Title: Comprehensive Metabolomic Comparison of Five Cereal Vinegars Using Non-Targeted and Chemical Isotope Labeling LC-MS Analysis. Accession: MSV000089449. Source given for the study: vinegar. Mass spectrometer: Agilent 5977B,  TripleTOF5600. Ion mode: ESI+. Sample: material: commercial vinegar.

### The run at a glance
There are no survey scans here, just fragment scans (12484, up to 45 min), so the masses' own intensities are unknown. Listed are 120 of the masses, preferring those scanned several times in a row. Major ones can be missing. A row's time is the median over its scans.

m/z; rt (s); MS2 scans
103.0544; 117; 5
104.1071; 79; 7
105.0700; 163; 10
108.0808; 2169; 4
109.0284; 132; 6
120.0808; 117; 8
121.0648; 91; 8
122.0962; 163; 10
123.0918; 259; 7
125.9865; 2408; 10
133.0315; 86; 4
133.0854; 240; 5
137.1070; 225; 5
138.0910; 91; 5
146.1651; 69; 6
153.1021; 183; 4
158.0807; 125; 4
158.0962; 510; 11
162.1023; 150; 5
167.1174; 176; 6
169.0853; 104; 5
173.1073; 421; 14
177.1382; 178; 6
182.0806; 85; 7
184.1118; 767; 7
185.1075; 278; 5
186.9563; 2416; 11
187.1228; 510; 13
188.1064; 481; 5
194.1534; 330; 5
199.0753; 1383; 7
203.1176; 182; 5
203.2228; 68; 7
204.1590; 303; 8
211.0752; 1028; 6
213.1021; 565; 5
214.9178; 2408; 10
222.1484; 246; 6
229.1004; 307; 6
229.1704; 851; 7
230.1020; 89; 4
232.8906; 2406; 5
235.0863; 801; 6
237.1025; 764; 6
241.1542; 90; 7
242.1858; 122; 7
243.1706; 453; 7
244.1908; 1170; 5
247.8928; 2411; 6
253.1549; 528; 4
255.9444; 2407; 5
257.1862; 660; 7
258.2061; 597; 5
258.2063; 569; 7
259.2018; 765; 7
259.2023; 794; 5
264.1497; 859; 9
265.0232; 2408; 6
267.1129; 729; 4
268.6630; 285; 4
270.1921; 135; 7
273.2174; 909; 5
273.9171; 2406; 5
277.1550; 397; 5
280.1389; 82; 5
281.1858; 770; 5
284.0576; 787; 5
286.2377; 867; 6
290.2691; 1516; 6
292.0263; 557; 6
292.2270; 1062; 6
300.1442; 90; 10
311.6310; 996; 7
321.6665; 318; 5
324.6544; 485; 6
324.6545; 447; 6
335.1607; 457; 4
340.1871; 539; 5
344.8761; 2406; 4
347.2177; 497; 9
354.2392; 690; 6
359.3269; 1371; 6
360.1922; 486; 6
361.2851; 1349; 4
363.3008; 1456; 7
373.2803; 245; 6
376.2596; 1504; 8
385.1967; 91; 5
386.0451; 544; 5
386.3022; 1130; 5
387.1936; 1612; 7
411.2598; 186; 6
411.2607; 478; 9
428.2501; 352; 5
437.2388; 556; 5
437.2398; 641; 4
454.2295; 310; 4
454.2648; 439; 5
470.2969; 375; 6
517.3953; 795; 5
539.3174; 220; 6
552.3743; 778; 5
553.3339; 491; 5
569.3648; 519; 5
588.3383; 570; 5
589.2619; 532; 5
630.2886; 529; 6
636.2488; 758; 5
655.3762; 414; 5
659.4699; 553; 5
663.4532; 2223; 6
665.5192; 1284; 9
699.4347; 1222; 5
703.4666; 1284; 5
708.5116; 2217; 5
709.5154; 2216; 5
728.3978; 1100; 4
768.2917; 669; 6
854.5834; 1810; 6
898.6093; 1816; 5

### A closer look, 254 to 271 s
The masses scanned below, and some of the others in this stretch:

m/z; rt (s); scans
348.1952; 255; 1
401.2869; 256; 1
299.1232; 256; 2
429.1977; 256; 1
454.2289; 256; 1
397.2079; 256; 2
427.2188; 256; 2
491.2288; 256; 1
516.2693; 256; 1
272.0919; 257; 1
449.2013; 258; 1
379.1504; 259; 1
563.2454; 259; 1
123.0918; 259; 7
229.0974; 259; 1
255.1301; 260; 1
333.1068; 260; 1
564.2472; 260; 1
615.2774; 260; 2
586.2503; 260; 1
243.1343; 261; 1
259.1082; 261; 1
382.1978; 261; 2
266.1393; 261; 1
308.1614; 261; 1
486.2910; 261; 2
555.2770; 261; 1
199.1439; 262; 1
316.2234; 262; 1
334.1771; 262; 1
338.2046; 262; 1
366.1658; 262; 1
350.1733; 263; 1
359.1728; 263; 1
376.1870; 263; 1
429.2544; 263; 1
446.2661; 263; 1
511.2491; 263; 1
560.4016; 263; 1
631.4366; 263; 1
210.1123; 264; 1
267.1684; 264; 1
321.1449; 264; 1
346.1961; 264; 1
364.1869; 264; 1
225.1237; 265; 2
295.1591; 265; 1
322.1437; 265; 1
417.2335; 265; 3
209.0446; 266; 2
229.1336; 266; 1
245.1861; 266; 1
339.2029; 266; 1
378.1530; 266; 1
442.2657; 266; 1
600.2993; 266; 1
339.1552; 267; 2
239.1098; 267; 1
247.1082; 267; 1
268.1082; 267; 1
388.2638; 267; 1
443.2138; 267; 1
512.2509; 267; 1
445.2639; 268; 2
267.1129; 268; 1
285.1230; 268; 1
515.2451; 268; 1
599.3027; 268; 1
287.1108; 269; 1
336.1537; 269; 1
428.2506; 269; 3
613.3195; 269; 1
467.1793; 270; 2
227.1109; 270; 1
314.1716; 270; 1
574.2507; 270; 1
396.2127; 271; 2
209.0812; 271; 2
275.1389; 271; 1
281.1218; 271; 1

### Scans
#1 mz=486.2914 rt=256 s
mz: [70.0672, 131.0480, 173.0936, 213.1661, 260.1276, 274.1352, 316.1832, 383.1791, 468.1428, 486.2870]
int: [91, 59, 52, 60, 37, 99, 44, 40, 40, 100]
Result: Not annotated.

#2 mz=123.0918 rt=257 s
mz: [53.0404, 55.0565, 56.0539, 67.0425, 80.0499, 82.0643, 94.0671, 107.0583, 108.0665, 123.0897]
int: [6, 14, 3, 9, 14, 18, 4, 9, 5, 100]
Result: Low-mass fragments fit 80.0499 C5H6N+.

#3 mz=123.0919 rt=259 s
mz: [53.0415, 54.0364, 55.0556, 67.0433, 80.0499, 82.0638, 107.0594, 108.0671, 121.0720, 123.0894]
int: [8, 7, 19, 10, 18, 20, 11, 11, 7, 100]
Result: Low-mass fragments fit 80.0499 C5H6N+.

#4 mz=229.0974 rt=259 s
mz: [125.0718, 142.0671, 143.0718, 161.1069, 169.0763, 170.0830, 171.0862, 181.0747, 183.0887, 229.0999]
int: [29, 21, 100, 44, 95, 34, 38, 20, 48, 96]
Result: Losses from the precursor: C2H4O2 to 169.0763. Low-mass fragments fit 125.0718 C6H9N2O+.

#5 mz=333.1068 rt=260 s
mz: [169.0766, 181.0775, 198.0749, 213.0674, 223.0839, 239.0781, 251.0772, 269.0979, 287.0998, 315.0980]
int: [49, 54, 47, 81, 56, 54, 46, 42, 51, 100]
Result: Losses from the precursor: H2O to 315.0980.

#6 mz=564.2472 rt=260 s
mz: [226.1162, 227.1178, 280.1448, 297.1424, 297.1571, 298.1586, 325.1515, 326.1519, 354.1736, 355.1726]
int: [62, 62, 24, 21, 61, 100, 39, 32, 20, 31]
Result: Best ion formula, uncertain: C25H35N6O9+. The selected precursor is its M+1 isotope peak. Confidence 0.72.

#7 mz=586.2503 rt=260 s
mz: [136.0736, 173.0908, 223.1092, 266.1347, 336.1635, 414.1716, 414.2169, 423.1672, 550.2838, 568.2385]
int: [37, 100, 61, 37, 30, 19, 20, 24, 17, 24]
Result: Best ion formula, uncertain: C28H36N5O9+. Confidence 0.57.
Peak assignments: 568.2385 = C28H34N5O8+ (H2O lost); 414.1716 = C26H24NO4+; 266.1347 = C9H20N3O6+; 223.1092 = C11H15N2O3+

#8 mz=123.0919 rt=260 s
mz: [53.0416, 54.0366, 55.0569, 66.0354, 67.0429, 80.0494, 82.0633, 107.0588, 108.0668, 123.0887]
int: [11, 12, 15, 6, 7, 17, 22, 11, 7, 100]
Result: Low-mass fragments fit 80.0494 C5H6N+.

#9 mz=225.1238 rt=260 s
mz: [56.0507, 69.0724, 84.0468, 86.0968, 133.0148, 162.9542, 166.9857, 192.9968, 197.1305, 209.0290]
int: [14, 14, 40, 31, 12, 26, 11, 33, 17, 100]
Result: Best ion formula, uncertain: C11H17N2O3+. This scan alone may not settle the call. Much of the strong signal is not assigned to this ion.

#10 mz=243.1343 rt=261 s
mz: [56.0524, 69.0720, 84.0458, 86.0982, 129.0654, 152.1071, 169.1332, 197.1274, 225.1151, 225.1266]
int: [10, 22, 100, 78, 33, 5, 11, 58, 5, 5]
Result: Best ion formula, uncertain: C11H19N2O4+. Another ion of the same compound would help confirm this.

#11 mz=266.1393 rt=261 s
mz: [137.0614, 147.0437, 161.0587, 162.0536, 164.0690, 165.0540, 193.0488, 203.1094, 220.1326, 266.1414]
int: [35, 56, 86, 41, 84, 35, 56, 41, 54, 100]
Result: Unassigned.

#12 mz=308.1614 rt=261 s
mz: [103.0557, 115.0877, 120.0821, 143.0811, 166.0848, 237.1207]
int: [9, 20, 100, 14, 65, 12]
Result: Best ion formula, uncertain: C15H22N3O4+. This scan alone may not settle the call.

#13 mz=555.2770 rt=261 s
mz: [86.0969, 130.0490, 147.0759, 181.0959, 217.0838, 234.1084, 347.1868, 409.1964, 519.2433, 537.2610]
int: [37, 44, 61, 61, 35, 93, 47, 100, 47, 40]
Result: Ion C24H39N6O9+, likely [M+H]+ of C24H38N6O9; structure open. Confidence 0.86. Likely class: Polypeptides. This scan alone may not settle the call.
Peak assignments: 234.1084 = C8H16N3O5+; 217.0838 = C9H9N6O+; 147.0759 = C5H11N2O3+; 130.0490 = C5H8NO3+; 86.0969 = C5H12N+

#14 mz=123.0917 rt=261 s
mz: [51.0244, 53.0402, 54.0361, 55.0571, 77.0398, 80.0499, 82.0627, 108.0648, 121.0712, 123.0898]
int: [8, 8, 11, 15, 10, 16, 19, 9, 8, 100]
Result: Low-mass fragments fit 80.0499 C5H6N+.

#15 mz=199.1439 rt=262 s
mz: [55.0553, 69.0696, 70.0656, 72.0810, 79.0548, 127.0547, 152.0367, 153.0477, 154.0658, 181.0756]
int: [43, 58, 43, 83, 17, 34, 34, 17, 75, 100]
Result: Composition C10H19N2O2+; not identified further. This scan alone may not settle the call. Much of the strong signal is not assigned to this ion.

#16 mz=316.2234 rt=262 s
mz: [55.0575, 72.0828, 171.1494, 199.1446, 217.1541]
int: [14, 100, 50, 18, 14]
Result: Composition C15H30N3O4+; not identified further. Much of the strong signal is not assigned to this ion.

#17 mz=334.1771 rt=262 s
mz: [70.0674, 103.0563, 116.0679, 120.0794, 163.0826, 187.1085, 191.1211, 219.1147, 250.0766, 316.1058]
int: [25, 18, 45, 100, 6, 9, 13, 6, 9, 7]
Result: Best ion formula, uncertain: C17H24N3O4+. Another ion of the same compound would help confirm this.

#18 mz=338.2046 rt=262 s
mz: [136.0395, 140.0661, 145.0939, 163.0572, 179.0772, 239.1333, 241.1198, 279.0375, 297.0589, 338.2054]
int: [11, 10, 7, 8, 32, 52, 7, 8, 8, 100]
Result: Composition C15H29N3NaO4+; not identified further. Another ion of the same compound would help confirm this.

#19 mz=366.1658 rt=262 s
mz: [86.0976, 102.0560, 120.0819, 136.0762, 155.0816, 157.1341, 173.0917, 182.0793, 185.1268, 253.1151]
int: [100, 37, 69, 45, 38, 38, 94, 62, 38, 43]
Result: Ion C17H24N3O6+, likely [M+H]+ of C17H23N3O6; structure open. Confidence 0.96.
Peak assignments: 173.0917 = C7H13N2O3+; 157.1341 = C8H17N2O+; 155.0816 = C7H11N2O2+; 136.0762 = C8H10NO+; 120.0819 = C8H10N+; 102.0560 = C4H8NO2+; 86.0976 = C5H12N+
Possible structures for C17H23N3O6 [M+H]+ (probability): Glu-Ala-Phe, CC(NC(=O)C(N)CCC(=O)O)C(=O)NC(Cc1ccccc1)C(=O)O 48%; Ala-Glu-Phe, CC(N)C(=O)NC(CCC(=O)O)C(=O)NC(Cc1ccccc1)C(=O)O 5%; not listed 47%

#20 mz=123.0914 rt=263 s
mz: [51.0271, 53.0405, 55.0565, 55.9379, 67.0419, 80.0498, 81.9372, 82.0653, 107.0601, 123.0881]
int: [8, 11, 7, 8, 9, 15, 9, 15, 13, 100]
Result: Low-mass fragments fit 107.0601 C6H7N2+, 82.0653 C5H8N+, 80.0498 C5H6N+. Candidate ion formulas, none certain: C7H11N2+, score 0.37.

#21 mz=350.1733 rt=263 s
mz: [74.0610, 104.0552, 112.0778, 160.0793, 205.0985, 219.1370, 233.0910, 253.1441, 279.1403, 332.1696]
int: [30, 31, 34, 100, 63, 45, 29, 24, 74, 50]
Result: Best ion formula, uncertain: C14H28N3O5S+. The call may need more than this one scan. Confidence 0.60.
Peak assignments: 279.1403 = C14H21N3OS+•; 219.1370 = C12H17N3O+•; 205.0985 = C11H13N2O2+; 160.0793 = C7H14NOS+; 74.0610 = C3H8NO+
Possible structures for C14H27N3O5S [M+H]+ (probability): Thr-Val-Met, CSCCC(NC(=O)C(NC(=O)C(N)C(C)O)C(C)C)C(=O)O 35%; Val-Thr-Met, CSCCC(NC(=O)C(NC(=O)C(N)C(C)C)C(C)O)C(=O)O 3%; not listed 62%

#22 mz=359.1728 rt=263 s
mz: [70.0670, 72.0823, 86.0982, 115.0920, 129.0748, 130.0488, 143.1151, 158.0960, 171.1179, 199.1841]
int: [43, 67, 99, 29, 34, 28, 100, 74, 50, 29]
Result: Low-mass fragments fit 171.1179 C13H15+, 158.0960 C11H12N+.

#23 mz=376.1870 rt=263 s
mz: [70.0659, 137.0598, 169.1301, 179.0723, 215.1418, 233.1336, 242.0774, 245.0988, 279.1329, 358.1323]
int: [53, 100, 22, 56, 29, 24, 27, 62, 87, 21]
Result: Low-mass fragments fit 70.0659 C4H8N+. Commonly read as 70.0659 (proline immonium), though other structures fit.

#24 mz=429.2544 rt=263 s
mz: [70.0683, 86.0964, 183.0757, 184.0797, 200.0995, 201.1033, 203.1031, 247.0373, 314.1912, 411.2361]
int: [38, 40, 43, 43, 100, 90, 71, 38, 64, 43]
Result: Ion C19H34N5O6+, likely [M+H]+ of C19H33N5O6; structure open. The selected precursor is its M+1 isotope peak. Confidence 0.84.

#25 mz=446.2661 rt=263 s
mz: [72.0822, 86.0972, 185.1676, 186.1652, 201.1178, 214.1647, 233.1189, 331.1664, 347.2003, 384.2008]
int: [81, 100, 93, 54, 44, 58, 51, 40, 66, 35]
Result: Low-mass fragments fit 86.0972 C5H12N+. Commonly read as 86.0972 (leucine or isoleucine immonium), though other structures fit.

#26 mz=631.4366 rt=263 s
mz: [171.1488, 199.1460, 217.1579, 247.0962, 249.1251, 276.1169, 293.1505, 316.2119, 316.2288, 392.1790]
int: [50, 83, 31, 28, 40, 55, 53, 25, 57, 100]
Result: Ion C30H59N6O8+, likely [2M+H]+ of C15H29N3O4; structure open. Another ion of the same compound would help confirm this. Confidence 0.76.
Peak assignments: 392.1790 = C14H26N5O8+; 316.2288 = C20H30NO2+; 276.1169 = C5H18N5O8+; 249.1251 = C13H17N2O3+; 217.1579 = C15H21O+; 171.1488 = C9H19N2O+

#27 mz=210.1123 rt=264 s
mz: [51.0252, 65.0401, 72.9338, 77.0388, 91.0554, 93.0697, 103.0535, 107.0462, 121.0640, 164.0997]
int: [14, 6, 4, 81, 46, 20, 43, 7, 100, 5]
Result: Composition C11H16NO3+; not identified further. Confidence 1.00.
Peak assignments: 121.0640 = C8H9O+ (C3H7NO2 lost); 103.0535 = C8H7+; 93.0697 = C7H9+; 91.0554 = C7H7+; 77.0388 = C6H5+

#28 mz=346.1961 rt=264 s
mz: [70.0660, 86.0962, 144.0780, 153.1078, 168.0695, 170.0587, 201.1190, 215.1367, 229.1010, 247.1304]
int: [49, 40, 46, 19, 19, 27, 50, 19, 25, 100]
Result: Low-mass fragments fit 86.0962 C5H12N+, 70.0660 C4H8N+. Commonly read as 86.0962 (leucine or isoleucine immonium), 70.0660 (proline immonium), though other structures fit.

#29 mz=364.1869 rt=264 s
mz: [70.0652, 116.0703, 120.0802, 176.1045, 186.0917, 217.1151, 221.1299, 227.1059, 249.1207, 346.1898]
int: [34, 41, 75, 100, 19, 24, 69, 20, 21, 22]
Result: [M+H]+ of C18H25N3O5; probably Phe-Thr-Pro, CC(O)C(NC(=O)C(N)Cc1ccccc1)C(=O)N1CCCC1C(=O)O or a near isomer. Confidence 0.71. Likely class: Carboxylic acids and derivatives.
Peak assignments: 227.1059 = C15H15O2+; 221.1299 = C12H17N2O2+; 186.0917 = C12H12NO+; 120.0802 = C8H10N+; 116.0703 = C5H10NO2+; 70.0652 = C4H8N+

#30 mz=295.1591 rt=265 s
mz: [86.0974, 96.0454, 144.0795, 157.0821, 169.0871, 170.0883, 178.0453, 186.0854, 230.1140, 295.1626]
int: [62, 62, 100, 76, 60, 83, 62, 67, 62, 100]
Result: Low-mass fragments fit 96.0454 C5H6NO+, 86.0974 C5H12N+. Commonly read as 86.0974 (leucine or isoleucine immonium), though other structures fit.

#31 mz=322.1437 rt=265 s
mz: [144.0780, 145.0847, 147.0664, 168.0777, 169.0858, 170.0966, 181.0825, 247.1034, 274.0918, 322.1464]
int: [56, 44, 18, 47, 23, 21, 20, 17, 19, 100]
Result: Best ion formula, uncertain: C20H20NO3+.

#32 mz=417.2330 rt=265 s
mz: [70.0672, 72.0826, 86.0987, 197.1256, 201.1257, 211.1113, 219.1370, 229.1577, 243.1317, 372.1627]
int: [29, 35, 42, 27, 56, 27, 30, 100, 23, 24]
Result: Best ion formula, uncertain: C18H33N4O7+. The call may need more than this one scan. Confidence 0.55.
Peak assignments: 243.1317 = C6H19N4O6+; 229.1577 = C16H21O+; 219.1370 = C14H19O2+; 211.1113 = C15H15O+; 201.1257 = C12H15N3+•; 197.1256 = C5H17N4O4+

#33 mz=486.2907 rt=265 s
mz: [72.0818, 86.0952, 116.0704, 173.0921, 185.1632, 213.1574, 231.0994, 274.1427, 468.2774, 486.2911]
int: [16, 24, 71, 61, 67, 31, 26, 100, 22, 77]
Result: Low-mass fragments fit 116.0704 C5H10NO2+, 72.0818 C4H10N+.

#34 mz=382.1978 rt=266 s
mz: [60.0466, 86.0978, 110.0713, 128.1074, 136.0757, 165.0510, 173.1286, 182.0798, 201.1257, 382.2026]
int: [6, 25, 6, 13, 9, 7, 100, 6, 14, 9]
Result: Ion C18H28N3O6+, likely [M+H]+ of C18H27N3O6; structure open. Confidence 0.96. Likely class: Polypeptides.
Peak assignments: 201.1257 = C12H15N3+•; 182.0798 = C9H12NO3+; 173.1286 = C8H17N2O2+; 165.0510 = C4H9N2O5+; 136.0757 = C8H10NO+; 128.1074 = C7H14NO+; 110.0713 = C5H8N3+

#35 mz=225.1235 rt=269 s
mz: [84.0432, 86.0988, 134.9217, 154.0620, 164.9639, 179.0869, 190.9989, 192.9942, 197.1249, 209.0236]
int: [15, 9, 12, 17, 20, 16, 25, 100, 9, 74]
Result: Best ion formula, uncertain: C11H17N2O3+. This scan alone may not settle the call. Much of the strong signal is not assigned to this ion.

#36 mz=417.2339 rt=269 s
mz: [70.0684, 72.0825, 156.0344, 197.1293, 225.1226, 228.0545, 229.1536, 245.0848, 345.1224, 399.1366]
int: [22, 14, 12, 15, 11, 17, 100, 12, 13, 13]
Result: Best ion formula, uncertain: C18H33N4O7+. Confidence 0.57.
Peak assignments: 229.1536 = C11H21N2O3+; 225.1226 = C11H17N2O3+; 197.1293 = C10H17N2O2+
Possible structures for C18H32N4O7 [M+H]+ (probability): CCC(C)C(NC(=O)C1CCCN1C(=O)C(NC(=O)C(N)CO)C(C)O)C(=O)O (in silico) 8%; CCC(C)C(NC(=O)C1CCCN1C(=O)C(CO)NC(=O)C(N)C(C)O)C(=O)O (in silico) 4%; not listed 88%

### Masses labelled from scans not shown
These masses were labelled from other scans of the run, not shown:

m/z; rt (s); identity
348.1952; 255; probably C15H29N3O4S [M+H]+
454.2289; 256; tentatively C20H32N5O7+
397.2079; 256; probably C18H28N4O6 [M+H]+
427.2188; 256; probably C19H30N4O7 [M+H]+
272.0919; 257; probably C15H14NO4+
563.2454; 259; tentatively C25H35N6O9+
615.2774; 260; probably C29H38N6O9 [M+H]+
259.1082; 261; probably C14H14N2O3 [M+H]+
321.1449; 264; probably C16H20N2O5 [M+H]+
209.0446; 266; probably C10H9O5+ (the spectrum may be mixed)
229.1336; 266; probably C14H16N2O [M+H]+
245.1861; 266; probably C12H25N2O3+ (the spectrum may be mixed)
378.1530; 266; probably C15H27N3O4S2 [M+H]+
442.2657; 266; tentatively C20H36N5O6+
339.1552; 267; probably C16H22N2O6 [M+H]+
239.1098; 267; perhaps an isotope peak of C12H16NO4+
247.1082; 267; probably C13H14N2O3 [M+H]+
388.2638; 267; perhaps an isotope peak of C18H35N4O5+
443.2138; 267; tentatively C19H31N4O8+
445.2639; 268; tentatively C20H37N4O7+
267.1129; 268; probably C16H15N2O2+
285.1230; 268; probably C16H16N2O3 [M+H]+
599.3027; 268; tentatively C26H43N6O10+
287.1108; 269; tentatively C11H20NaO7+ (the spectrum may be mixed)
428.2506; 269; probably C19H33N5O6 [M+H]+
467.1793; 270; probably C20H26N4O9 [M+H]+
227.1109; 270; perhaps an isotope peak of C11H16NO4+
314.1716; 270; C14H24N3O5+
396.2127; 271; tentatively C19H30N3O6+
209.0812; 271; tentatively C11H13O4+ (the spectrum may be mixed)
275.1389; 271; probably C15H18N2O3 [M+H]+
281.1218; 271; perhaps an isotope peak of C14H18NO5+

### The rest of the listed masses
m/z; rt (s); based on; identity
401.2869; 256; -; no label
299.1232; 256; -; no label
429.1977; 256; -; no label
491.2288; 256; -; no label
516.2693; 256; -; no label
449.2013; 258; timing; probably [M+Na]+ of the molecule that gives 427.2188 (C19H30N4O7)
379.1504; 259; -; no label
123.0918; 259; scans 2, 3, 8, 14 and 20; no label
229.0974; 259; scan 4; no label
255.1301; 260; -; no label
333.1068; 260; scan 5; no label
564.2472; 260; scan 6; perhaps an isotope peak of C25H35N6O9+
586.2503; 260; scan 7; tentatively C28H36N5O9+
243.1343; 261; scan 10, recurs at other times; tentatively C11H19N2O4+ (perhaps background, or a peak's tail)
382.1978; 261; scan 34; probably C18H27N3O6 [M+H]+
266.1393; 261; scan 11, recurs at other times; no label (perhaps background, or a peak's tail)
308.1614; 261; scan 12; tentatively C15H22N3O4+
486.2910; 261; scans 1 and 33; no label
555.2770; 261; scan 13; probably C24H38N6O9 [M+H]+
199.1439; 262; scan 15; probably C10H19N2O2+ (the spectrum may be mixed)
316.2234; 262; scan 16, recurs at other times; probably C15H30N3O4+ (the spectrum may be mixed) (perhaps background, or a peak's tail)
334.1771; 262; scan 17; tentatively C17H24N3O4+
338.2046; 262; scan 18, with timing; probably [M+Na]+ of the molecule that gives 631.4366 (C15H29N3O4)
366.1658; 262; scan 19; probably C17H23N3O6 [M+H]+
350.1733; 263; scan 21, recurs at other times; tentatively C14H28N3O5S+ (perhaps background, or a peak's tail)
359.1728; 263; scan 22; no label
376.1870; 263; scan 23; no label
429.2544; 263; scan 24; perhaps an isotope peak of C19H34N5O6+
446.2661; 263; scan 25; no label
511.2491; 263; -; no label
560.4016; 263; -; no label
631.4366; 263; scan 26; probably C15H29N3O4 [2M+H]+
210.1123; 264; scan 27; C11H16NO3+
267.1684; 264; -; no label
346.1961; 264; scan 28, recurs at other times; no label (perhaps background, or a peak's tail)
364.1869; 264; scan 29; likely Phe-Thr-Pro or an isomer, C18H25N3O5 [M+H]+
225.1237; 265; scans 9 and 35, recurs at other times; tentatively C11H17N2O3+ (the spectrum may be mixed) (perhaps background, or a peak's tail)
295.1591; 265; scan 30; no label
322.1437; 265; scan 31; tentatively C20H20NO3+
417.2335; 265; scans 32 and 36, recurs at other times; tentatively C18H33N4O7+ (perhaps background, or a peak's tail)
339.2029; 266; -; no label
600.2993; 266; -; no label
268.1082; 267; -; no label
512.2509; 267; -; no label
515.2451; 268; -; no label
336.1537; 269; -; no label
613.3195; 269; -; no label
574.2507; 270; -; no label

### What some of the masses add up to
- At 256 s, 2 masses probably come from one molecule, C19H30N4O7: 427.2188 [M+H]+ and 449.2013 [M+Na]+.
- At 263 s, 2 masses probably come from one molecule, C15H29N3O4: 631.4366 [2M+H]+ and 338.2046 [M+Na]+.